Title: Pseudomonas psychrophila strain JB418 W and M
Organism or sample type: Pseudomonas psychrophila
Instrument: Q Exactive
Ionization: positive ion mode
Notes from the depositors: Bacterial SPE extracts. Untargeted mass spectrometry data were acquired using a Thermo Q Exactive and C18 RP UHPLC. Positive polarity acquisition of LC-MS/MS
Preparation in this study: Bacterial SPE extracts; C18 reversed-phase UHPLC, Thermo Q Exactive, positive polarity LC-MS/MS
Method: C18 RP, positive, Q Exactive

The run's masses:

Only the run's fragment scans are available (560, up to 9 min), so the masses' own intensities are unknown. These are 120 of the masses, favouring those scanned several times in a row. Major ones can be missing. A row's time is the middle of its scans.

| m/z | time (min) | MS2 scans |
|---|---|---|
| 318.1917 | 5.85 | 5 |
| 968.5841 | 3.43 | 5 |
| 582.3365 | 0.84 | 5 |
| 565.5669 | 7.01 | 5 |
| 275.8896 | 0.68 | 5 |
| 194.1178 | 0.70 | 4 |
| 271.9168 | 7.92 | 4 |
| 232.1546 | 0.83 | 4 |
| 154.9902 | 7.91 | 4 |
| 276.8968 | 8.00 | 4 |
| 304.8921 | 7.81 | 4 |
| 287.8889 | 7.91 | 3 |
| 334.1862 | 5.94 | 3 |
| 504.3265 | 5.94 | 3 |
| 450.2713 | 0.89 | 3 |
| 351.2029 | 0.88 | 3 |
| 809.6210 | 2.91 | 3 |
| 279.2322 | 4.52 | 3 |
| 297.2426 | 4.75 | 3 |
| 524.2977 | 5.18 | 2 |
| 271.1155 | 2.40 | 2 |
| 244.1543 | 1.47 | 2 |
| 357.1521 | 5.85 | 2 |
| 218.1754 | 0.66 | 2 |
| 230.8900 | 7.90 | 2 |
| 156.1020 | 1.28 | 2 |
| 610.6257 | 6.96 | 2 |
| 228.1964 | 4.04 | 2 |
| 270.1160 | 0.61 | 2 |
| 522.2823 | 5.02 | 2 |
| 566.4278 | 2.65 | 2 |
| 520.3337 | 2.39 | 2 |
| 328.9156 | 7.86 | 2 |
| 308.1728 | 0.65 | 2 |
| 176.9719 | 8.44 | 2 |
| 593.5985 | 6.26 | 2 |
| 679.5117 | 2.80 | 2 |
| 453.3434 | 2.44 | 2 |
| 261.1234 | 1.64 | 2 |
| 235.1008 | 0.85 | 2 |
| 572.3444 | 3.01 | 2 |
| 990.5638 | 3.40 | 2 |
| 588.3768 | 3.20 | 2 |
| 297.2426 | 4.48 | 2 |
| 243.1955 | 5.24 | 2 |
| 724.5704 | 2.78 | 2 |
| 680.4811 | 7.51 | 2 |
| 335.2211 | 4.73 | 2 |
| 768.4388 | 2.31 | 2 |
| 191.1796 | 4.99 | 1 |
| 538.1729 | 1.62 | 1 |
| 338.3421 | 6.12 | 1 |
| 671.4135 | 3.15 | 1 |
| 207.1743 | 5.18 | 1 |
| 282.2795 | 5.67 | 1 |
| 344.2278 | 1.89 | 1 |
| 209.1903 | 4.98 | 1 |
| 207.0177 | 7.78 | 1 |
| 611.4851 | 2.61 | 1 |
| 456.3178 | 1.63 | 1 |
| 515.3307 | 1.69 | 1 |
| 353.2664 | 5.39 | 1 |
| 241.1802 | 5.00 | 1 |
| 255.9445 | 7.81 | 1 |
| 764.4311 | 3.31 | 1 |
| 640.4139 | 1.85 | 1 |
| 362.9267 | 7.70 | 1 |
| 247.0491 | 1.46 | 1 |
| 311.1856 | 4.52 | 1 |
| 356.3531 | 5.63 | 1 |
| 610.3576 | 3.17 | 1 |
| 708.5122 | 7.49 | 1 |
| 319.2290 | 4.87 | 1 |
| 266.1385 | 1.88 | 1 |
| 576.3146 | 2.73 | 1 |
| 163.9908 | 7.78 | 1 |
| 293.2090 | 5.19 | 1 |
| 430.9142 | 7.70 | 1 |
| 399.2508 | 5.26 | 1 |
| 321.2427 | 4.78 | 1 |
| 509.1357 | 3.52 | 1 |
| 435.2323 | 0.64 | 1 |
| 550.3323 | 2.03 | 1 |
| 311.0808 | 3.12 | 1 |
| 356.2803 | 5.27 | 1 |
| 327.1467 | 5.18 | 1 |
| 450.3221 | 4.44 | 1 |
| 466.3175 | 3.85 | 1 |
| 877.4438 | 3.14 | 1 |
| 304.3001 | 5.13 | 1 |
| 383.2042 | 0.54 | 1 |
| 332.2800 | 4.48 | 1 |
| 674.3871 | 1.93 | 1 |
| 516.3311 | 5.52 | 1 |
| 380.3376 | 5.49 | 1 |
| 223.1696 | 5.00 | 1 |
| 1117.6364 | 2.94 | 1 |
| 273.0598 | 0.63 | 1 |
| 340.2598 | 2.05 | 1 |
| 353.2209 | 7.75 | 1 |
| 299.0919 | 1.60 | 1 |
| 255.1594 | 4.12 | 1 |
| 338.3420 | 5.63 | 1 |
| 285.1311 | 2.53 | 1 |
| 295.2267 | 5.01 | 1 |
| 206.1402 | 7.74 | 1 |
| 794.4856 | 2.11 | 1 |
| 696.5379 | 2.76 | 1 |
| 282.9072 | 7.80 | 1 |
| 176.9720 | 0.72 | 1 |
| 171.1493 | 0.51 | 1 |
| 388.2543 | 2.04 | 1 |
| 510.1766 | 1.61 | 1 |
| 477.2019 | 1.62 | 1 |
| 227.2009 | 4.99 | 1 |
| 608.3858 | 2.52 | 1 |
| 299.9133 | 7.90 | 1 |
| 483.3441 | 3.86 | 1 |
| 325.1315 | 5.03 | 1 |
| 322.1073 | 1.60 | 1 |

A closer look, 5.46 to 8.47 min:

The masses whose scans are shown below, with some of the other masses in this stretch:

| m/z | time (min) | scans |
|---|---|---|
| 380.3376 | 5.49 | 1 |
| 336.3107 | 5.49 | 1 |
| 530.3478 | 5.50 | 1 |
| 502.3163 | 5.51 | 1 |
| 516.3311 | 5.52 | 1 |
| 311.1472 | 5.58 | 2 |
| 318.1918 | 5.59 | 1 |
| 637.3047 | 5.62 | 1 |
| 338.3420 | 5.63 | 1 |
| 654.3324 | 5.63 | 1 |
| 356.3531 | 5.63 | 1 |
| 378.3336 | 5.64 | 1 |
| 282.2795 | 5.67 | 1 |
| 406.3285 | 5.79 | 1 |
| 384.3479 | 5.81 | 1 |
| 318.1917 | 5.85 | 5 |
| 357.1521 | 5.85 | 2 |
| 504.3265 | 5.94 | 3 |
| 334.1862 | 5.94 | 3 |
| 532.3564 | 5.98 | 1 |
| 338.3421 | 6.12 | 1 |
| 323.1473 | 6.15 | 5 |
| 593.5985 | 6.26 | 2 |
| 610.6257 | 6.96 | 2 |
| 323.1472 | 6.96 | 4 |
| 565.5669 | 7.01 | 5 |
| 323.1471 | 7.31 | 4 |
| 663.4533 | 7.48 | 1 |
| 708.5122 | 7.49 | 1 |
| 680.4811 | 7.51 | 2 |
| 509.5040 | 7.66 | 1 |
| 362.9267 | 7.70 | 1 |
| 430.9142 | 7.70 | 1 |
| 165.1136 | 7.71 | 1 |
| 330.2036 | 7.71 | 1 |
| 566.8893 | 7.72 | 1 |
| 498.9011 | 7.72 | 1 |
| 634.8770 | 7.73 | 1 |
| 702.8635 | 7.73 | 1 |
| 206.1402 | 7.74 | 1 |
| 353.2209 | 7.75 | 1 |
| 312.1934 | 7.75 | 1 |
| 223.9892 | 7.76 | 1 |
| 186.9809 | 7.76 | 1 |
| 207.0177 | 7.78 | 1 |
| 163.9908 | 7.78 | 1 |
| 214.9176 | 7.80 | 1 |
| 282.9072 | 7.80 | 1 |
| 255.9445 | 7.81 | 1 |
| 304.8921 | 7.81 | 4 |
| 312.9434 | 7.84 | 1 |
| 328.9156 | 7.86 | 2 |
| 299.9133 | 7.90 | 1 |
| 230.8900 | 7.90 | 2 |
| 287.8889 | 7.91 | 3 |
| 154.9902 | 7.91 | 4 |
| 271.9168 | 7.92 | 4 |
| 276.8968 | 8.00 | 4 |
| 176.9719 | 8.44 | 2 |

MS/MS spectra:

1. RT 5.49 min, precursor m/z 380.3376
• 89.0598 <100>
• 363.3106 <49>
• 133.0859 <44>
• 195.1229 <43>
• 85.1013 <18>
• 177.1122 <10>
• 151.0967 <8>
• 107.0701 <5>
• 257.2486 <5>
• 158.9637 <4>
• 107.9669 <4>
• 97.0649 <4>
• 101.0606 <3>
[M+NH4]+ of C20H42O5; probably 3,6,9,12-Tetraoxatetracosan-1-ol, CCCCCCCCCCCCOCCOCCOCCOCCO or a near isomer.
Annotated peaks:
m/z 85.1013 C6H13+
m/z 107.0701 C4H11O3+
m/z 151.0967 C6H15O4+
m/z 195.1229 C8H19O5+
m/z 363.3106 C20H43O5+

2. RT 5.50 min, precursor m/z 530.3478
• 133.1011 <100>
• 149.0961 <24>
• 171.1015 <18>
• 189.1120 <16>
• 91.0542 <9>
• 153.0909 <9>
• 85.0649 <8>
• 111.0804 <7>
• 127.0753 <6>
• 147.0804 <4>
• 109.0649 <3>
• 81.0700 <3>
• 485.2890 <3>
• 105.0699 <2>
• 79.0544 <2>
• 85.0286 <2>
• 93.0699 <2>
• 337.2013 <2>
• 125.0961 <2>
Ion C31H48NO6+, likely [M+NH4]+ of C31H44O6; structure open.
Annotated peaks:
m/z 85.0649 C5H9O+
m/z 91.0542 C7H7+
m/z 111.0804 C7H11O+
m/z 127.0753 C7H11O2+
m/z 133.1011 C10H13+
m/z 149.0961 C10H13O+
m/z 153.0909 C9H13O2+
m/z 171.1015 C9H15O3+
m/z 189.1120 C9H17O4+

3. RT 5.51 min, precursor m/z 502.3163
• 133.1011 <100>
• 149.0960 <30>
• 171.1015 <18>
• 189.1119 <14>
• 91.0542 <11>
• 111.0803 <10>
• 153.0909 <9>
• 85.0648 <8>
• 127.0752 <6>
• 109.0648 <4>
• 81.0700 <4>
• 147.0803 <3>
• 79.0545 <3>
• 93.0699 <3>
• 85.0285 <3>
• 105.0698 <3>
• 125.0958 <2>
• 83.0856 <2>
[M+NH4]+ of C29H40O6; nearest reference CCCc1ccc(C2OC(C(O)CO)C3OC(c4ccc(CCC)cc4)OC(CCC)C3O2)cc1, or a close isomer.
Annotated peaks:
m/z 79.0545 C6H7+
m/z 85.0648 C5H9O+
m/z 91.0542 C7H7+
m/z 105.0698 C8H9+
m/z 109.0648 C7H9O+
m/z 133.1011 C10H13+
m/z 147.0803 C10H11O+
m/z 149.0960 C10H13O+
m/z 153.0909 C9H13O2+
m/z 171.1015 C9H15O3+
m/z 189.1119 C9H17O4+

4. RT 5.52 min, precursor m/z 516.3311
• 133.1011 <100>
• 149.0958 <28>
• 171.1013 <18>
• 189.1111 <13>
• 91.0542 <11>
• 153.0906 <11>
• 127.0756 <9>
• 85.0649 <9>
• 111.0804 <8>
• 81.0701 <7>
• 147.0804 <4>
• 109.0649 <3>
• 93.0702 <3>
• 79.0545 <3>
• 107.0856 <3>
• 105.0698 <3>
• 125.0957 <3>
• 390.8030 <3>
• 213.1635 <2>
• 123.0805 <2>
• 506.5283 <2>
By mass alone: 133.1011 C10H13+, 127.0756 C7H11O2+, 91.0542 C7H7+, 85.0649 C5H9O+, 81.0701 C6H9+. Formula candidates: C30H46NO6+ 0.47. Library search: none.

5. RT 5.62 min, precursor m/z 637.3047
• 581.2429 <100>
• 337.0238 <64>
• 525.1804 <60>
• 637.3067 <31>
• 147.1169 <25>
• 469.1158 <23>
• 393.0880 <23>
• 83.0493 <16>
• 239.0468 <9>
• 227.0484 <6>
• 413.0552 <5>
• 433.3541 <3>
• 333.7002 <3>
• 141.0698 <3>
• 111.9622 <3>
Ion formula probably C33H51O8P2+. Likely class: Organic phosphoric acids and derivatives.
Annotated peaks:
m/z 83.0493 C5H7O+
m/z 147.1169 C11H15+
m/z 239.0468 C11H12O4P+
m/z 337.0238 C11H15O8P2+
m/z 393.0880 C15H23O8P2+
m/z 413.0552 C17H19O8P2+
m/z 469.1158 C21H27O8P2+
m/z 525.1804 C25H35O8P2+
m/z 581.2429 C29H43O8P2+
m/z 637.3067 C33H51O8P2+ (precursor)

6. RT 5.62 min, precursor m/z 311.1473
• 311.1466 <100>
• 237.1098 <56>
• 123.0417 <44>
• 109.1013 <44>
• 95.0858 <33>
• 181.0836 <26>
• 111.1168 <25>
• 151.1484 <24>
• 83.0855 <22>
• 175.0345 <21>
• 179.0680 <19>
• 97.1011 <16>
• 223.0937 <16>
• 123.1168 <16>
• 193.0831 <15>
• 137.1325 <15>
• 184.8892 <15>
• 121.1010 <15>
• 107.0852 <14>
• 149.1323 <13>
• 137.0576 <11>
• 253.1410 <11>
Ion formula probably C14H24NaO6+.
Annotated peaks:
m/z 83.0855 C6H11+
m/z 95.0858 C7H11+
m/z 97.1011 C7H13+
m/z 107.0852 C8H11+
m/z 109.1013 C8H13+
m/z 111.1168 C8H15+
m/z 121.1010 C9H13+
m/z 123.0417 C5H8NaO2+
m/z 123.1168 C9H15+
m/z 137.0576 C6H10NaO2+
m/z 137.1325 C10H17+
m/z 149.1323 C11H17+
m/z 151.1484 C11H19+
m/z 179.0680 C8H12NaO3+
m/z 181.0836 C8H14NaO3+
m/z 193.0831 C9H14NaO3+
m/z 223.0937 C10H16NaO4+
m/z 237.1098 C11H18NaO4+
m/z 253.1410 C12H22NaO4+
m/z 311.1466 C14H24NaO6+ (precursor)

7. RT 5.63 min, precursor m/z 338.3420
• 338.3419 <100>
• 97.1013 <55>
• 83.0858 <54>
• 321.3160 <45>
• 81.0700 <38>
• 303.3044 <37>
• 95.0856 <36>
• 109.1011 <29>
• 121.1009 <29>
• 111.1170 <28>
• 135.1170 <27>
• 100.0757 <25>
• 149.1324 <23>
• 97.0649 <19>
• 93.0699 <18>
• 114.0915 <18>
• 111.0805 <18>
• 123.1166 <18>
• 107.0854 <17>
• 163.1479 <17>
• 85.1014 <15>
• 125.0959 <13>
The ion is C22H44NO+.
Annotated peaks:
m/z 81.0700 C6H9+
m/z 83.0858 C6H11+
m/z 85.1014 C6H13+
m/z 93.0699 C7H9+
m/z 95.0856 C7H11+
m/z 97.0649 C6H9O+
m/z 97.1013 C7H13+
m/z 100.0757 C5H10NO+
m/z 107.0854 C8H11+
m/z 109.1011 C8H13+
m/z 111.0805 C7H11O+
m/z 111.1170 C8H15+
m/z 114.0915 C6H12NO+
m/z 121.1009 C9H13+
m/z 123.1166 C9H15+
m/z 125.0959 C8H13O+
m/z 135.1170 C10H15+
m/z 149.1324 C11H17+
m/z 163.1479 C12H19+
m/z 303.3044 C22H39+
m/z 321.3160 C22H41O+
m/z 338.3419 C22H44NO+ (precursor)

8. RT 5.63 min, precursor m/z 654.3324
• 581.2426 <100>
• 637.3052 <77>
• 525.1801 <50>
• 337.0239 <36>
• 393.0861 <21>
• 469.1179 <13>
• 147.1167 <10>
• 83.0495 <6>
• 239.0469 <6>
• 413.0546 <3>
Tentatively CC(C)(C)c1ccc(OP2(=O)OCC3(CO2)COP(=O)(Oc2ccc(C(C)(C)C)cc2C(C)(C)C)OC3)c(C(C)(C)C)c1 (C33H50O8P2, [M+NH4]+).
Annotated peaks:
m/z 83.0495 C5H7O+
m/z 147.1167 C11H15+
m/z 239.0469 C11H12O4P+
m/z 337.0239 C11H15O8P2+
m/z 393.0861 C15H23O8P2+
m/z 469.1179 C21H27O8P2+
m/z 525.1801 C25H35O8P2+
m/z 581.2426 C29H43O8P2+
m/z 637.3052 C33H51O8P2+
Candidates for C33H50O8P2 [M+NH4]+, with the chance of each:
CC(C)(C)c1ccc(OP2(=O)OCC3(CO2)COP(=O)(Oc2ccc(C(C)(C)C)cc2C(C)(C)C)OC3)c(C(C)(C)C)c1 (0.66)
not listed (0.34)

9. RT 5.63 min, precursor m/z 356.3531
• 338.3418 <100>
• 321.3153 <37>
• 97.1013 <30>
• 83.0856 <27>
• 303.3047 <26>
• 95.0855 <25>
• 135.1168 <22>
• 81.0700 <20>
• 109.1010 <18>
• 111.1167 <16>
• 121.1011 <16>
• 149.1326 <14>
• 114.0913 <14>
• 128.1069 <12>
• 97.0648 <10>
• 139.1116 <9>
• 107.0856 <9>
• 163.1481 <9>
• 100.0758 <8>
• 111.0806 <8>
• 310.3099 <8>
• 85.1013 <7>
The ion is C22H46NO2+.
Annotated peaks:
m/z 81.0700 C6H9+
m/z 83.0856 C6H11+
m/z 85.1013 C6H13+
m/z 95.0855 C7H11+
m/z 97.0648 C6H9O+
m/z 97.1013 C7H13+
m/z 100.0758 C5H10NO+
m/z 107.0856 C8H11+
m/z 109.1010 C8H13+
m/z 111.0806 C7H11O+
m/z 111.1167 C8H15+
m/z 114.0913 C6H12NO+
m/z 121.1011 C9H13+
m/z 128.1069 C7H14NO+
m/z 135.1168 C10H15+
m/z 139.1116 C9H15O+
m/z 149.1326 C11H17+
m/z 163.1481 C12H19+
m/z 303.3047 C22H39+
m/z 310.3099 C20H40NO+
m/z 321.3153 C22H41O+
m/z 338.3418 C22H44NO+

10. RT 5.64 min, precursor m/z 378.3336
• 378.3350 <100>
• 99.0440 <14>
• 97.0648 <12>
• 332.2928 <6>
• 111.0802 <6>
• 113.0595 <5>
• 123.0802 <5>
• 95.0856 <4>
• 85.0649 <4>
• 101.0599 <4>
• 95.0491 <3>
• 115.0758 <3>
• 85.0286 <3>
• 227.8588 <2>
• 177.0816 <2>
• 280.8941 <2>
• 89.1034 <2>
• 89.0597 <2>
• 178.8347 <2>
Ion C22H45NNaO2+, likely [M+Na]+ of C22H45NO2; structure open. Likely class: Fatty Acyls. This ion alone may not settle the call.
Annotated peaks:
m/z 85.0286 C4H5O2+
m/z 85.0649 C5H9O+
m/z 95.0491 C6H7O+
m/z 95.0856 C7H11+
m/z 97.0648 C6H9O+
m/z 99.0440 C5H7O2+
m/z 101.0599 C5H9O2+
m/z 111.0802 C7H11O+
m/z 113.0595 C6H9O2+
m/z 115.0758 C6H11O2+
m/z 123.0802 C8H11O+
m/z 332.2928 C20H39NNaO+
m/z 378.3350 C22H45NNaO2+ (precursor)

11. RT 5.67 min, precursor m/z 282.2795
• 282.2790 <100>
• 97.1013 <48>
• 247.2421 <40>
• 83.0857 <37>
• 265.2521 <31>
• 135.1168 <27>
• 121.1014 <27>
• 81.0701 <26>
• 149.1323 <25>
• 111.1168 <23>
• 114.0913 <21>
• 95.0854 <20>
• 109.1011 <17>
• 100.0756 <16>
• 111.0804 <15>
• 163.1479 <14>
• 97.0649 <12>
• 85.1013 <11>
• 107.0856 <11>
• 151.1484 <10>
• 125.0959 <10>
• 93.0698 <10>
[M+H]+ of FA 18:1 amide, C18H35NO; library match, given at the level the spectrum supports.
Annotated peaks:
m/z 81.0701 C6H9+
m/z 83.0857 C6H11+
m/z 85.1013 C6H13+
m/z 93.0698 C7H9+
m/z 95.0854 C7H11+
m/z 97.0649 C6H9O+
m/z 97.1013 C7H13+
m/z 100.0756 C5H10NO+
m/z 107.0856 C8H11+
m/z 109.1011 C8H13+
m/z 111.0804 C7H11O+
m/z 111.1168 C8H15+
m/z 114.0913 C6H12NO+
m/z 121.1014 C9H13+
m/z 125.0959 C8H13O+
m/z 135.1168 C10H15+
m/z 149.1323 C11H17+
m/z 151.1484 C11H19+
m/z 247.2421 C18H31+
m/z 265.2521 C18H33O+
m/z 282.2790 C18H36NO+ (precursor)

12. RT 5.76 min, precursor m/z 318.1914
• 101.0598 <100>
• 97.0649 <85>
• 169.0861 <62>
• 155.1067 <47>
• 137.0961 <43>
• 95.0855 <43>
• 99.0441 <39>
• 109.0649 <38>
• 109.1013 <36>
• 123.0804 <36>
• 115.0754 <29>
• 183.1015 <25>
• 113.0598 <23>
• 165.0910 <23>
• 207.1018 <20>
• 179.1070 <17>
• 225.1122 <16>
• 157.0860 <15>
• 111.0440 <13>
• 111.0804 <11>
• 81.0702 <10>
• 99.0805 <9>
The ion is C15H28NO6+.
Annotated peaks:
m/z 81.0702 C6H9+
m/z 95.0855 C7H11+
m/z 97.0649 C6H9O+
m/z 99.0441 C5H7O2+
m/z 99.0805 C6H11O+
m/z 101.0598 C5H9O2+
m/z 109.0649 C7H9O+
m/z 109.1013 C8H13+
m/z 111.0440 C6H7O2+
m/z 111.0804 C7H11O+
m/z 113.0598 C6H9O2+
m/z 115.0754 C6H11O2+
m/z 123.0804 C8H11O+
m/z 137.0961 C9H13O+
m/z 155.1067 C9H15O2+
m/z 157.0860 C8H13O3+
m/z 165.0910 C10H13O2+
m/z 169.0861 C9H13O3+
m/z 183.1015 C10H15O3+
m/z 207.1018 C12H15O3+
m/z 225.1122 C12H17O4+

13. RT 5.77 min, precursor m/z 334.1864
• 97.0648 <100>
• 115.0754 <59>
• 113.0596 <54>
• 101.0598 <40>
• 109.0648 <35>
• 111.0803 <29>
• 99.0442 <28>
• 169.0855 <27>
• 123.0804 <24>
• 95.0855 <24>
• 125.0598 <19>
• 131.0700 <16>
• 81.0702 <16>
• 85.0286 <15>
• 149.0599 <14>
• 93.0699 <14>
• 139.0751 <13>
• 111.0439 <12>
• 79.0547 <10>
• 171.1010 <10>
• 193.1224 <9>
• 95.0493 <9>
Ion C15H28NO7+, likely [M+NH4]+ of C15H24O7; structure open.
Annotated peaks:
m/z 79.0547 C6H7+
m/z 81.0702 C6H9+
m/z 85.0286 C4H5O2+
m/z 93.0699 C7H9+
m/z 95.0493 C6H7O+
m/z 95.0855 C7H11+
m/z 97.0648 C6H9O+
m/z 99.0442 C5H7O2+
m/z 101.0598 C5H9O2+
m/z 109.0648 C7H9O+
m/z 111.0439 C6H7O2+
m/z 111.0803 C7H11O+
m/z 113.0596 C6H9O2+
m/z 115.0754 C6H11O2+
m/z 123.0804 C8H11O+
m/z 125.0598 C7H9O2+
m/z 131.0700 C6H11O3+
m/z 139.0751 C8H11O2+
m/z 149.0599 C9H9O2+
m/z 169.0855 C9H13O3+
m/z 171.1010 C9H15O3+
m/z 193.1224 C12H17O2+

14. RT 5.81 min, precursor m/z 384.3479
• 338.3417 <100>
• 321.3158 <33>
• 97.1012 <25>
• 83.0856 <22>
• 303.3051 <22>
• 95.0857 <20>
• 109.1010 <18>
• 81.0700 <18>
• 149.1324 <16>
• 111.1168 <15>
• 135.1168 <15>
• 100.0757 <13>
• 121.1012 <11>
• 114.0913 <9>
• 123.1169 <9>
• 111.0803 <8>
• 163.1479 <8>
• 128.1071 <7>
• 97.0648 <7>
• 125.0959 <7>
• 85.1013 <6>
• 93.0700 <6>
Ion C23H46NO3+, likely [M+H]+ of C23H45NO3; structure open.
Annotated peaks:
m/z 81.0700 C6H9+
m/z 83.0856 C6H11+
m/z 85.1013 C6H13+
m/z 93.0700 C7H9+
m/z 95.0857 C7H11+
m/z 97.0648 C6H9O+
m/z 97.1012 C7H13+
m/z 100.0757 C5H10NO+
m/z 109.1010 C8H13+
m/z 111.0803 C7H11O+
m/z 111.1168 C8H15+
m/z 114.0913 C6H12NO+
m/z 121.1012 C9H13+
m/z 123.1169 C9H15+
m/z 125.0959 C8H13O+
m/z 128.1071 C7H14NO+
m/z 135.1168 C10H15+
m/z 149.1324 C11H17+
m/z 163.1479 C12H19+
m/z 303.3051 C22H39+
m/z 321.3158 C22H41O+
m/z 338.3417 C22H44NO+
Candidates for C23H45NO3 [M+H]+, with the chance of each:
23-amino-23-oxotricosanoic acid, NC(=O)CCCCCCCCCCCCCCCCCCCCCC(=O)O (0.14)
not listed (0.86)

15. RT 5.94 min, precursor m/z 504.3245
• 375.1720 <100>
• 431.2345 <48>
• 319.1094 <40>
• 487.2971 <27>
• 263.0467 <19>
Tentatively CC(C)(C)c1cc2c(c(C(C)(C)C)c1)OP(=O)(O)Oc1c(cc(C(C)(C)C)cc1C(C)(C)C)C2 (C29H43O4P, [M+NH4]+).
Annotated peaks:
m/z 263.0467 C13H12O4P+
m/z 319.1094 C17H20O4P+
m/z 375.1720 C21H28O4P+
m/z 431.2345 C25H36O4P+
m/z 487.2971 C29H44O4P+
Candidates for C29H43O4P [M+NH4]+, with the chance of each:
CC(C)(C)c1cc2c(c(C(C)(C)C)c1)OP(=O)(O)Oc1c(cc(C(C)(C)C)cc1C(C)(C)C)C2 (0.63)
not listed (0.37)

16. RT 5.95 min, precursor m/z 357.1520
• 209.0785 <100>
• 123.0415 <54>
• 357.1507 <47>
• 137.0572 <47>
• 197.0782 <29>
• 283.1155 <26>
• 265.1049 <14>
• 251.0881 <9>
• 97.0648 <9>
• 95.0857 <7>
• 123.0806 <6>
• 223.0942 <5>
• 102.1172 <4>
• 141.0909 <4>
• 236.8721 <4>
Ion formula probably C15H26NaO8+.
Annotated peaks:
m/z 95.0857 C7H11+
m/z 97.0648 C6H9O+
m/z 123.0415 C5H8NaO2+
m/z 123.0806 C8H11O+
m/z 137.0572 C6H10NaO2+
m/z 197.0782 C8H14NaO4+
m/z 209.0785 C9H14NaO4+
m/z 223.0942 C10H16NaO4+
m/z 251.0881 C11H16NaO5+
m/z 265.1049 C12H18NaO5+
m/z 283.1155 C12H20NaO6+
m/z 357.1507 C15H26NaO8+ (precursor)

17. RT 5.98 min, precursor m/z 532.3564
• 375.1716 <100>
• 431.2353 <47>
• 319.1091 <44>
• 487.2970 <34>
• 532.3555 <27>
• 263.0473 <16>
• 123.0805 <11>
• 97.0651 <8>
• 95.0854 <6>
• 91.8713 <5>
Mass differences fit C2H7N to 487.2970. By mass alone: 97.0651 C6H9O+, 95.0854 C7H11+. Formula candidates: C31H51NO4P+ 0.18. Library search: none.

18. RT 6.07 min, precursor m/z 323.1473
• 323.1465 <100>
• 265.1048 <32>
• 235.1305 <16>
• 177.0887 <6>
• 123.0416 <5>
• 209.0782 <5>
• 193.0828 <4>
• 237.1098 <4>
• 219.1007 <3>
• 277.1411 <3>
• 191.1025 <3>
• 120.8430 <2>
Ion C15H24NaO6+, likely [M+Na]+ of C15H24O6; structure open.
Annotated peaks:
m/z 123.0416 C5H8NaO2+
m/z 177.0887 C9H14NaO2+
m/z 193.0828 C9H14NaO3+
m/z 209.0782 C9H14NaO4+
m/z 219.1007 C13H15O3+
m/z 235.1305 C12H20NaO3+
m/z 237.1098 C11H18NaO4+
m/z 265.1048 C12H18NaO5+
m/z 277.1411 C14H22NaO4+
m/z 323.1465 C15H24NaO6+ (precursor)

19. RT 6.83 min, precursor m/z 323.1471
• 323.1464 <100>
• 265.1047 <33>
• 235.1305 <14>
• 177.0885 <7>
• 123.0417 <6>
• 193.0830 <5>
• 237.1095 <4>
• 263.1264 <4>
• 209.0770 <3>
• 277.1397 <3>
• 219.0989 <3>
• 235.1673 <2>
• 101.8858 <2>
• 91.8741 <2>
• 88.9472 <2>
Ion C15H24NaO6+, likely [M+Na]+ of C15H24O6; structure open.
Annotated peaks:
m/z 123.0417 C5H8NaO2+
m/z 177.0885 C9H14NaO2+
m/z 193.0830 C9H14NaO3+
m/z 219.0989 C11H16NaO3+
m/z 235.1305 C12H20NaO3+
m/z 235.1673 C13H24NaO2+
m/z 237.1095 C11H18NaO4+
m/z 263.1264 C13H20NaO4+
m/z 265.1047 C12H18NaO5+
m/z 277.1397 C14H22NaO4+
m/z 323.1464 C15H24NaO6+ (precursor)

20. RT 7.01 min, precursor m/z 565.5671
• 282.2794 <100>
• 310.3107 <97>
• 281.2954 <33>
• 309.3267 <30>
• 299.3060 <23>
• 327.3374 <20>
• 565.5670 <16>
[M+H]+ of C36H72N2O2; probably N-[2-(hexadecanoylamino)ethyl]octadecanamide, CCCCCCCCCCCCCCCCCC(=O)NCCNC(=O)CCCCCCCCCCCCCCC or a near isomer.
Annotated peaks:
m/z 281.2954 C18H37N2+
m/z 282.2794 C18H36NO+
m/z 299.3060 C18H39N2O+
m/z 309.3267 C20H41N2+
m/z 310.3107 C20H40NO+
m/z 327.3374 C20H43N2O+
m/z 565.5670 C36H73N2O2+ (precursor)

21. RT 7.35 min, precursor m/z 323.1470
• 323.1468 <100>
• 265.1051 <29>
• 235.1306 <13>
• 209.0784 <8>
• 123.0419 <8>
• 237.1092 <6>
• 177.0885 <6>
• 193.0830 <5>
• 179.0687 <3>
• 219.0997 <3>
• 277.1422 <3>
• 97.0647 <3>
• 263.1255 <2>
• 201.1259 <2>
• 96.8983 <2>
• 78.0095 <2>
Ion C15H24NaO6+, likely [M+Na]+ of C15H24O6; structure open.
Annotated peaks:
m/z 97.0647 C6H9O+
m/z 123.0419 C5H8NaO2+
m/z 177.0885 C9H14NaO2+
m/z 179.0687 C8H12NaO3+
m/z 193.0830 C9H14NaO3+
m/z 201.1259 C12H18NaO+
m/z 209.0784 C9H14NaO4+
m/z 219.0997 C11H16NaO3+
m/z 235.1306 C12H20NaO3+
m/z 237.1092 C11H18NaO4+
m/z 263.1255 C13H20NaO4+
m/z 265.1051 C12H18NaO5+
m/z 277.1422 C14H22NaO4+
m/z 323.1468 C15H24NaO6+ (precursor)

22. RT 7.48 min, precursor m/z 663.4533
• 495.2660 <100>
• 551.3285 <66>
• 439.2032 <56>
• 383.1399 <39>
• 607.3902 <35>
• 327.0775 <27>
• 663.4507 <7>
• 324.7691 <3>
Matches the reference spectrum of Tris(2,4-di-tert-butylphenyl)phosphate. Formula C42H63O4P, ion [M+H]+, structure c1(C(C)(C)C)cc(C(C)(C)C)ccc1OP(=O)(Oc1ccc(C(C)(C)C)cc1C(C)(C)C)Oc1ccc(C(C)(C)C)cc1C(C)(C)C.
Annotated peaks:
m/z 383.1399 C22H24O4P+
m/z 439.2032 C26H32O4P+
m/z 495.2660 C30H40O4P+
m/z 551.3285 C34H48O4P+
m/z 607.3902 C38H56O4P+
m/z 663.4507 C42H64O4P+ (precursor)

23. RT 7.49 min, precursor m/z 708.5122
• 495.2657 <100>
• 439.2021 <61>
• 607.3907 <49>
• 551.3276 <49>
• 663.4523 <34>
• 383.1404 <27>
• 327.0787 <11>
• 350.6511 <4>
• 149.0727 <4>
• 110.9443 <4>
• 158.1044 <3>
Mass differences fit C2H7N to 663.4523. Formula candidates: C44H71NO4P+ 0.17. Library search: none.

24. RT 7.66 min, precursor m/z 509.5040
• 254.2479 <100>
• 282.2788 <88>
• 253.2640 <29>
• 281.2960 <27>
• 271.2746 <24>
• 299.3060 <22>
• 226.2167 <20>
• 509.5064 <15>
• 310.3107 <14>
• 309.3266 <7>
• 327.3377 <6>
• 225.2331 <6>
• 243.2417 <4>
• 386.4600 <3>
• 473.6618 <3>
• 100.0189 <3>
Ion C32H65N2O2+, likely [M+H]+ of C32H64N2O2; structure open.
Annotated peaks:
m/z 225.2331 C14H29N2+
m/z 226.2167 C14H28NO+
m/z 243.2417 C14H31N2O+
m/z 253.2640 C16H33N2+
m/z 254.2479 C16H32NO+
m/z 271.2746 C16H35N2O+
m/z 281.2960 C18H37N2+
m/z 282.2788 C18H36NO+
m/z 299.3060 C18H39N2O+
m/z 309.3266 C20H41N2+
m/z 310.3107 C20H40NO+
m/z 327.3377 C20H43N2O+
m/z 509.5064 C32H65N2O2+ (precursor)
Candidates for C32H64N2O2 [M+H]+, with the chance of each:
N-[2-(tetradecanoylamino)ethyl]hexadecanamide, CCCCCCCCCCCCCCCC(=O)NCCNC(=O)CCCCCCCCCCCCC (0.50)
not listed (0.50)

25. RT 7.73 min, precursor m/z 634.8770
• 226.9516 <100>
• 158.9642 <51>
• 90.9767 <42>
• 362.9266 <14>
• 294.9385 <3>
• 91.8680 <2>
Likely salt cluster ion.

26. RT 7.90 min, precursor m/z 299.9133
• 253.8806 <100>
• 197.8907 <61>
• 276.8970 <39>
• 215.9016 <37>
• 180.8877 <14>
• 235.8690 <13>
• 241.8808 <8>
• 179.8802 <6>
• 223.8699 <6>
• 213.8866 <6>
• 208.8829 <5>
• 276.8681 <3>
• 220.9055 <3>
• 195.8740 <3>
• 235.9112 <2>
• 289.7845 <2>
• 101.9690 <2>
Likely inorganic or metal-containing ion.

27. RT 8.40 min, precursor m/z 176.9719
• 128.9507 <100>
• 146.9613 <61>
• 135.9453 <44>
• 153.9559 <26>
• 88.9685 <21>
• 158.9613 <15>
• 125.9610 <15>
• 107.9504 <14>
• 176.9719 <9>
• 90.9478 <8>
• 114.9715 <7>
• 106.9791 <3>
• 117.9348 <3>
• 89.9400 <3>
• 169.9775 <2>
Likely inorganic or metal-containing ion.

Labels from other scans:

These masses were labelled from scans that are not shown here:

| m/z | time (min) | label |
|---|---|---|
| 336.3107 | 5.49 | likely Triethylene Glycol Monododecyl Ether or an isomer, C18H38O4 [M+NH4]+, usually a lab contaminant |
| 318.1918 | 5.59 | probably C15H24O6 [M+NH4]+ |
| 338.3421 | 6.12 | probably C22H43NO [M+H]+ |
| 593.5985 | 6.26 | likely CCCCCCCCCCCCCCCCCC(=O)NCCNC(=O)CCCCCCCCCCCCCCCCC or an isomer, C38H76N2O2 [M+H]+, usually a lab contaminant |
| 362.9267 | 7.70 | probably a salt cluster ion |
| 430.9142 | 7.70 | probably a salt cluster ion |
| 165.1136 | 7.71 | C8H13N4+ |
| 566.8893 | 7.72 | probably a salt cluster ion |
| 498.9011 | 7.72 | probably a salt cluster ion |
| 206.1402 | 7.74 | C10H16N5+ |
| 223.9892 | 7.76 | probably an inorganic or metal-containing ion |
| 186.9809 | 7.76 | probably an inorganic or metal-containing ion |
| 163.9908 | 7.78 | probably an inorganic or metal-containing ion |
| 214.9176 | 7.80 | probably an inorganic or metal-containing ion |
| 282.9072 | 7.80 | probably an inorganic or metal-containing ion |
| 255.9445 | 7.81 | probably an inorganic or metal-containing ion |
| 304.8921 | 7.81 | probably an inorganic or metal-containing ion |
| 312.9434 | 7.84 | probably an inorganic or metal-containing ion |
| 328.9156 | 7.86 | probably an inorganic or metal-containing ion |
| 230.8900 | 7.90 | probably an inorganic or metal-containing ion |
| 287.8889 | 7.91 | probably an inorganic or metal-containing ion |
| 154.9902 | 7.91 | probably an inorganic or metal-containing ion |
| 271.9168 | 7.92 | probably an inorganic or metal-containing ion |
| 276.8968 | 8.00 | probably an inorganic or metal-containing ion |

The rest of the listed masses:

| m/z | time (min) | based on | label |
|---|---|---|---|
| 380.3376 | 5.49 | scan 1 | likely 3,6,9,12-Tetraoxatetracosan-1-ol or an isomer, C20H42O5 [M+NH4]+, usually a lab contaminant |
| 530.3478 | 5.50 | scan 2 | probably C31H44O6 [M+NH4]+ |
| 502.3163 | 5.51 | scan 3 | tentatively CCCc1ccc(C2OC(C(O)CO)C3OC(c4ccc(CCC)cc4)OC(CCC)C3O2)cc1 or an isomer, C29H40O6 [M+NH4]+ |
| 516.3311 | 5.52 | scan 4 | unknown |
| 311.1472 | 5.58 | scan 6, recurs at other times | tentatively C14H24NaO6+ (perhaps background, or a peak's tail) |
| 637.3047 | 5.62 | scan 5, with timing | probably [M+H]+ of the molecule that gives 654.3324 (C33H50O8P2), usually a lab contaminant |
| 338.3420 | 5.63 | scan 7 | C22H44NO+ |
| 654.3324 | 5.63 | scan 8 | tentatively CC(C)(C)c1ccc(OP2(=O)OCC3(CO2)COP(=O)(Oc2ccc(C(C)(C)C)cc2C(C)(C)C)OC3)c(C(C)(C)C)c1, C33H50O8P2 [M+NH4]+, usually a lab contaminant |
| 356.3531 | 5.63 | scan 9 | C22H46NO2+ |
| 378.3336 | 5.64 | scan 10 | probably C22H45NO2 [M+Na]+ |
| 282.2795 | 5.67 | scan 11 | putatively FA 18:1 amide, C18H35NO [M+H]+, usually a lab contaminant |
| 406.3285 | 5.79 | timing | probably [M+Na]+ of the molecule that gives 384.3479 (C23H45NO3) |
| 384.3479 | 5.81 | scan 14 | probably C23H45NO3 [M+H]+ |
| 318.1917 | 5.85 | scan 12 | C15H28NO6+ |
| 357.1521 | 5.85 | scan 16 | tentatively C15H26NaO8+ |
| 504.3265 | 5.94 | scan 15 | tentatively CC(C)(C)c1cc2c(c(C(C)(C)C)c1)OP(=O)(O)Oc1c(cc(C(C)(C)C)cc1C(C)(C)C)C2, C29H43O4P [M+NH4]+, usually a lab contaminant |
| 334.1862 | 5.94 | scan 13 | probably C15H24O7 [M+NH4]+ |
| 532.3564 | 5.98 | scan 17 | unknown |
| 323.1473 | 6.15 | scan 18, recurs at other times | probably C15H24O6 [M+Na]+ (perhaps background, or a peak's tail) |
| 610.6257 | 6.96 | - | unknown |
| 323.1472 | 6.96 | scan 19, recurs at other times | probably C15H24O6 [M+Na]+ (perhaps background, or a peak's tail) |
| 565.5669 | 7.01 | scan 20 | likely N-[2-(hexadecanoylamino)ethyl]octadecanamide or an isomer, C36H72N2O2 [M+H]+, usually a lab contaminant |
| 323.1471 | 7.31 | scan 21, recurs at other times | probably C15H24O6 [M+Na]+ (perhaps background, or a peak's tail) |
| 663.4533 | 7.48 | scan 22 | putatively Tris(2,4-di-tert-butylphenyl)phosphate, C42H63O4P [M+H]+, usually a lab contaminant |
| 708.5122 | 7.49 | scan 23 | unknown |
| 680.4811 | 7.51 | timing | probably [M+NH4]+ of the molecule that gives 663.4533 (putatively Tris(2,4-di-tert-butylphenyl)phosphate), usually a lab contaminant |
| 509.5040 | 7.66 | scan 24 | probably C32H64N2O2 [M+H]+ |
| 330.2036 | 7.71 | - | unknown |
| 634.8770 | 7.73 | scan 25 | probably a salt cluster ion |
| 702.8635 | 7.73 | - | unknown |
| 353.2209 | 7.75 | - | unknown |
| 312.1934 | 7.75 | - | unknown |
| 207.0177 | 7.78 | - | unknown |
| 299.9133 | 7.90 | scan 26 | probably an inorganic or metal-containing ion |
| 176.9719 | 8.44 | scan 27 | probably an inorganic or metal-containing ion |

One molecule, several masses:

- At 5.63 min, 2 masses probably come from one molecule, tentatively CC(C)(C)c1ccc(OP2(=O)OCC3(CO2)COP(=O)(Oc2ccc(C(C)(C)C)cc2C(C)(C)C)OC3)c(C(C)(C)C)c1 (C33H50O8P2), usually a lab contaminant: 654.3324 [M+NH4]+ and 637.3047 [M+H]+.
- At 5.81 min, 2 masses probably come from one molecule, C23H45NO3: 384.3479 [M+H]+ and 406.3285 [M+Na]+.
- At 7.48 min, 2 masses probably come from one molecule, putatively Tris(2,4-di-tert-butylphenyl)phosphate (C42H63O4P), usually a lab contaminant: 663.4533 [M+H]+ and 680.4811 [M+NH4]+.